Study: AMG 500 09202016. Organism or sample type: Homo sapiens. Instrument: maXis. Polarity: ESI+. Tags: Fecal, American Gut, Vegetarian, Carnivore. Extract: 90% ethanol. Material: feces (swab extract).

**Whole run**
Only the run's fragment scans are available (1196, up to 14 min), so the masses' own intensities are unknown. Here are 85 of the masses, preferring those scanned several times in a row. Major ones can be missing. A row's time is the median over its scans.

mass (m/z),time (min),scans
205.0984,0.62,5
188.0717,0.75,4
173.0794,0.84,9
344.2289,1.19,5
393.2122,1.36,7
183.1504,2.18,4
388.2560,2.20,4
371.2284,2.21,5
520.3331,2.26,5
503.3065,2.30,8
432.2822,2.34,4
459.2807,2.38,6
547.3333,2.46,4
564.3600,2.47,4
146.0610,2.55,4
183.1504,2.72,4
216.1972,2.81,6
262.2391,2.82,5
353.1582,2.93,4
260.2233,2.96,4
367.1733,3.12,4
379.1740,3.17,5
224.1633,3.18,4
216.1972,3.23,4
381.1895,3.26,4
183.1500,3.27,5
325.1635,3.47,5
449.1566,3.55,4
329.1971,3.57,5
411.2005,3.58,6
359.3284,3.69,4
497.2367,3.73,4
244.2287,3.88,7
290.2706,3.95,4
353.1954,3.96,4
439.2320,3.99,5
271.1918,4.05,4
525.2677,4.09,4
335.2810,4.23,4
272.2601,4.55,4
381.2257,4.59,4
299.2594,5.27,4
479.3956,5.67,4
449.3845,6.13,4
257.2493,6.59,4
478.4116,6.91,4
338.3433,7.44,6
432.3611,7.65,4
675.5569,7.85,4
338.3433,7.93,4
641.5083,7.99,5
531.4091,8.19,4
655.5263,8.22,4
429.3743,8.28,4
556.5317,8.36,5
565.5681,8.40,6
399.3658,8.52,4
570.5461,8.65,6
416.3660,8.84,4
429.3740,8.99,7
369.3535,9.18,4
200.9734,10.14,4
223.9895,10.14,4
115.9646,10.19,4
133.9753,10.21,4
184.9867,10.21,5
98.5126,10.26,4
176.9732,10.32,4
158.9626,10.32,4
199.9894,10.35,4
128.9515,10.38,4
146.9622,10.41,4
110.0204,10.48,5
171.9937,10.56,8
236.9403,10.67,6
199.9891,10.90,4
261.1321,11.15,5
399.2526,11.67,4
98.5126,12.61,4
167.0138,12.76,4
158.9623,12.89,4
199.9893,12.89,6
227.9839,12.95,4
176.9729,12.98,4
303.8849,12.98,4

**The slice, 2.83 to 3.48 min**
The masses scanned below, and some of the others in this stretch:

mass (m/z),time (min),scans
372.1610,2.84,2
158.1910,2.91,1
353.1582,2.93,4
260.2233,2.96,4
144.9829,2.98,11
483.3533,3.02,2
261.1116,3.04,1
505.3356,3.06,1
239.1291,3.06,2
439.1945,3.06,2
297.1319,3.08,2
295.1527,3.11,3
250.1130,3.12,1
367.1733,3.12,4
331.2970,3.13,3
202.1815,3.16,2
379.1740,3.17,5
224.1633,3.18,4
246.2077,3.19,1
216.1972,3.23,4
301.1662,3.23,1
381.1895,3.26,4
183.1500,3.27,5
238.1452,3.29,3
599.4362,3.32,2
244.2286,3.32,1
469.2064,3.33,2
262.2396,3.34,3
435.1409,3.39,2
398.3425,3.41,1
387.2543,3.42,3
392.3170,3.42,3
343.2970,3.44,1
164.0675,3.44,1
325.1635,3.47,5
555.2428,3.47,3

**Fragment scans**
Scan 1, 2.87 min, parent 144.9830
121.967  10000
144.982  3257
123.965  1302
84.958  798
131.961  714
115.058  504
Ion formula probably C5H2N2NaS+. A better scan would help confirm this. Some main peaks are unassigned, so the spectrum may be mixed.

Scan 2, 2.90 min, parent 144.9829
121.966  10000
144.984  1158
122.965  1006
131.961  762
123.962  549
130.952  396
Ion formula probably C5H2N2NaS+. A better scan would help confirm this. Some main peaks are unassigned, so the spectrum may be mixed.

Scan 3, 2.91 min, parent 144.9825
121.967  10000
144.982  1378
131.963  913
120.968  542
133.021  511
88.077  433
Ion formula probably C5H2N2NaS+. A better scan would help confirm this. Some main peaks are unassigned, so the spectrum may be mixed.

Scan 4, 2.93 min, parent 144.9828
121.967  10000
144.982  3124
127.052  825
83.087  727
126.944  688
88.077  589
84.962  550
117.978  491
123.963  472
Ion formula probably C5H2N2NaS+. A better scan would help confirm this.

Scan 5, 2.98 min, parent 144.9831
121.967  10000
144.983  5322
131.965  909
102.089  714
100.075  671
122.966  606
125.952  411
Ion formula probably C5H2N2NaS+. A better scan would help confirm this.

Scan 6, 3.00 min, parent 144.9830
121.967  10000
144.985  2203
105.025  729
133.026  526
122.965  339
Ion formula probably C5H2N2NaS+. A better scan would help confirm this. Some main peaks are unassigned, so the spectrum may be mixed.

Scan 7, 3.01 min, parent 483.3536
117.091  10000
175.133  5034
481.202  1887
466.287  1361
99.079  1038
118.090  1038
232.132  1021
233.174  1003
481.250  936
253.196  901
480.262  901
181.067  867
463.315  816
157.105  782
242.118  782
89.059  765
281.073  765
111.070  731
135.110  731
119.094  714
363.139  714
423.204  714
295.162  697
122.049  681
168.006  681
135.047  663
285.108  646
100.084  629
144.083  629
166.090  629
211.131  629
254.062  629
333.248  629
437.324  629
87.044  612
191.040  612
Likely PPG (8), CC(O)COC(C)COC(C)COC(C)COC(C)COC(C)COC(C)COC(C)CO (C24H50O9, [M+H]+).
Ranked candidates for C24H50O9 [M+H]+:
0.82 PPG (8), CC(O)COC(C)COC(C)COC(C)COC(C)COC(C)COC(C)COC(C)CO
0.18 none of these
Peaks:
87.044: C4H7O2+
89.059: C4H9O2+ (piece *COC(C)CO)
117.091: C6H13O2+
175.133: C9H19O3+
233.174: C12H25O4+
253.196: C19H25+

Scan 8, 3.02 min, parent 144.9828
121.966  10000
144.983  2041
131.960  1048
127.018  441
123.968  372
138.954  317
Ion formula probably C5H2N2NaS+. A better scan would help confirm this. Some main peaks are unassigned, so the spectrum may be mixed.

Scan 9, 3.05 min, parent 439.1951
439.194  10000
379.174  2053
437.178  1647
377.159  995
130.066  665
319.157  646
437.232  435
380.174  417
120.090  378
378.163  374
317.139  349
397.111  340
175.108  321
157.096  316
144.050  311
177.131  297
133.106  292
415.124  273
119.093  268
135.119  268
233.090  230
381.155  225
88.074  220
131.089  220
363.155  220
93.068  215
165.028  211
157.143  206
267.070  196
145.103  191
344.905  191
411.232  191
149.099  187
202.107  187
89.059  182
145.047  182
The ion is C20H32NaO9+. A better scan would help confirm this.

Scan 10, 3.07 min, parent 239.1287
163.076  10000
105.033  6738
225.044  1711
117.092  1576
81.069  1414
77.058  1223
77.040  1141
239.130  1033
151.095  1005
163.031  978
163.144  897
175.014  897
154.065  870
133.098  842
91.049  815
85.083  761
Likely formula C13H18O4 ([M+H]+, ion C13H19O4+).
Ranked candidates for C13H18O4 [M+H]+:
0.17 3-(3-hydroxypropoxy)propyl benzoate, O=C(OCCCOCCCO)c1ccccc1
0.09 1-(2-hydroxypropoxy)propan-2-yl benzoate, CC(O)COCC(C)OC(=O)c1ccccc1
0.07 1-(1-hydroxypropan-2-yloxy)propan-2-yl benzoate, CC(CO)OCC(C)OC(=O)c1ccccc1
0.06 2-(2-hydroxypropoxy)propyl benzoate, CC(O)COC(C)COC(=O)c1ccccc1
0.61 none of these
Peaks:
77.040: C6H5+
77.058: C3H9O2+
81.069: C6H9+
105.033: C7H5O+
117.092: C6H13O2+
163.076: C10H11O2+
239.130: precursor

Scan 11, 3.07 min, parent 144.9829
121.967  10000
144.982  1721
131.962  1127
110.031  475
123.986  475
Ion formula probably C5H2N2NaS+. A better scan would help confirm this. Some main peaks are unassigned, so the spectrum may be mixed.

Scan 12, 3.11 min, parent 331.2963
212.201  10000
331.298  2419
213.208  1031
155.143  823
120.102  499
[M]+ of C18H39N2O3; best candidate, uncertain: CCCCCCCCCC(=O)NCCC[N+](C)(C)CC(O)CO.
Ranked candidates for C18H39N2O3 [M]+:
0.50 CCCCCCCCCC(=O)NCCC[N+](C)(C)CC(O)CO
0.50 none of these
Peaks:
120.102: C5H14NO2+
155.143: C10H19O+
212.201: C13H26NO+
331.298: precursor

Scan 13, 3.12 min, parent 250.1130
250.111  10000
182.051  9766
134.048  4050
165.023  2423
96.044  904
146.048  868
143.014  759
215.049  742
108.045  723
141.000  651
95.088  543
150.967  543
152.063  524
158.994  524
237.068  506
Likely formula C11H15N5S ([M+H]+, ion C11H16N5S+).
Ranked candidates for C11H15N5S [M+H]+:
0.34 N-(3-methylbut-2-enyl)-2-methylsulfanyl-7H-purin-6-amine, CSc1nc(NCC=C(C)C)c2[nH]cnc2n1
0.66 none of these
Peaks:
134.048: C5H4N5+
146.048: C6H4N5+
165.023: C6H5N4S+
182.051: C6H8N5S+
250.111: precursor

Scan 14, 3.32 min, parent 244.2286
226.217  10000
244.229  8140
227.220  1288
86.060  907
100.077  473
Likely formula C14H29NO2 ([M+H]+, ion C14H30NO2+).
Peaks:
86.060: C4H8NO+
100.077: C5H10NO+
226.217: C14H28NO+
244.229: precursor

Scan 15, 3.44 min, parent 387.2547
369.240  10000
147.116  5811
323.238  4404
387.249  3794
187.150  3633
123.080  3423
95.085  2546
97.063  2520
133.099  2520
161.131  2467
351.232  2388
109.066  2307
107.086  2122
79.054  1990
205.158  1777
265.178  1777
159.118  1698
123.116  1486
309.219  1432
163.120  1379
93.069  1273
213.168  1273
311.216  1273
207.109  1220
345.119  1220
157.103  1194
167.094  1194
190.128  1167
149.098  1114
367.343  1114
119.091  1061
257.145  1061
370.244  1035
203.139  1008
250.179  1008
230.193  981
Ion formula probably C24H35O4+.
Ranked candidates for C24H34O4 [M+H]+:
0.10 Bufalin, CC12CCC(O)CC1CCC1C2CCC2(C)C(c3ccc(=O)oc3)CCC12O
0.08 3,12-Dioxochol-4-en-24-oic Acid, CC(CCC(=O)O)C1CCC2C3CCC4=CC(=O)CCC4(C)C3CC(=O)C12C
0.03 C=C(CCC(=O)O)C1(O)CCC2C3CC(C)C4=CC(=O)CCC4C3CCC21C
0.79 none of these
Peaks:
79.054: C6H7+
93.069: C7H9+
95.085: C7H11+
107.086: C8H11+
109.066: C7H9O+
123.080: C8H11O+
123.116: C9H15+
147.116: C11H15+
149.098: C10H13O+
157.103: C12H13+
159.118: C12H15+
161.131: C12H17+
187.150: C14H19+
205.158: C14H21O+
265.178: C16H25O3+
323.238: C23H31O+
351.232: C24H31O2+
369.240: C24H33O3+

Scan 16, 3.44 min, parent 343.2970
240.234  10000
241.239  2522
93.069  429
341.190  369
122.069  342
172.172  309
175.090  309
The ion is C19H39N2O3+.
Peaks:
93.069: C7H9+
240.234: C15H30NO+

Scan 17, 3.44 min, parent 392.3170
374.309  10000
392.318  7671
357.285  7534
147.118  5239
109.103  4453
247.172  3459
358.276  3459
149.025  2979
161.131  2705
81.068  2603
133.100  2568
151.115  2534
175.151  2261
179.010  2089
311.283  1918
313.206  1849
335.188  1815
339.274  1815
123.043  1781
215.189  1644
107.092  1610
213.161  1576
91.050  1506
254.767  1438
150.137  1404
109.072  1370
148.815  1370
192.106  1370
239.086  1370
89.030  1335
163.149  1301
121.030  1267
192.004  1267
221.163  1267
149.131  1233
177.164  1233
Ion formula probably C24H42NO3+.

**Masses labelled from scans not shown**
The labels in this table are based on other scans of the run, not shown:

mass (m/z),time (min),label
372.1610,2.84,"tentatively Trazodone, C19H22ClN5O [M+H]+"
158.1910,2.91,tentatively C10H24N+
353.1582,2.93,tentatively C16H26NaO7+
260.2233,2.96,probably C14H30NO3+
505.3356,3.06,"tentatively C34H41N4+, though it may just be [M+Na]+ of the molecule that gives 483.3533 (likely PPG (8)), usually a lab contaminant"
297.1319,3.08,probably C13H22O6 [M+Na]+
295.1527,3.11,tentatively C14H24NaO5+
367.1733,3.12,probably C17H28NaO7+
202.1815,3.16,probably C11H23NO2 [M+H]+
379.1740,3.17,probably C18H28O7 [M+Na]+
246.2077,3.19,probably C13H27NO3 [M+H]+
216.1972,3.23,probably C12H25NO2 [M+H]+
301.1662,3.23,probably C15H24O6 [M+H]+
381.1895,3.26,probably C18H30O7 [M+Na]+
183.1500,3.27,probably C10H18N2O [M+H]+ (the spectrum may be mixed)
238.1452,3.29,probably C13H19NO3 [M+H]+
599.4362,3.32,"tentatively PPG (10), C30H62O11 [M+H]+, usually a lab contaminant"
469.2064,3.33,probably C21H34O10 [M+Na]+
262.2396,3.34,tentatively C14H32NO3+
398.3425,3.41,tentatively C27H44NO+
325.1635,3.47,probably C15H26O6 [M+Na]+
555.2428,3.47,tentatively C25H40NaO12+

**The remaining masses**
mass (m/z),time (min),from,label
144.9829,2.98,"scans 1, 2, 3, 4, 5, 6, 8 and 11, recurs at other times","tentatively C5H2N2NaS+ (the spectrum may be mixed) (perhaps background, or a peak's tail)"
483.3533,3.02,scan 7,"likely PPG (8), C24H50O9 [M+H]+, usually a lab contaminant"
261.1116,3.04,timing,probably [M+Na]+ of the molecule that gives 239.1291 (C13H18O4)
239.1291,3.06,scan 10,probably C13H18O4 [M+H]+
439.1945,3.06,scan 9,probably C20H32NaO9+
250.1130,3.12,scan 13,probably C11H15N5S [M+H]+
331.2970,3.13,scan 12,"tentatively CCCCCCCCCC(=O)NCCC[N+](C)(C)CC(O)CO, C18H39N2O3 [M]+, usually a lab contaminant"
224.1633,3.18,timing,probably [M+Na]+ of the molecule that gives 202.1815 (C11H23NO2)
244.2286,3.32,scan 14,probably C14H29NO2 [M+H]+
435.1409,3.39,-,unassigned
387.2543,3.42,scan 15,tentatively C24H35O4+
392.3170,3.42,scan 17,tentatively C24H42NO3+
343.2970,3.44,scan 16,C19H39N2O3+
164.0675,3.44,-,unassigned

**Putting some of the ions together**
- At 3.06 min, 2 masses probably come from one molecule, C13H18O4: 239.1291 [M+H]+ and 261.1116 [M+Na]+.
- At 3.16 min, 2 masses probably come from one molecule, C11H23NO2: 202.1815 [M+H]+ and 224.1633 [M+Na]+.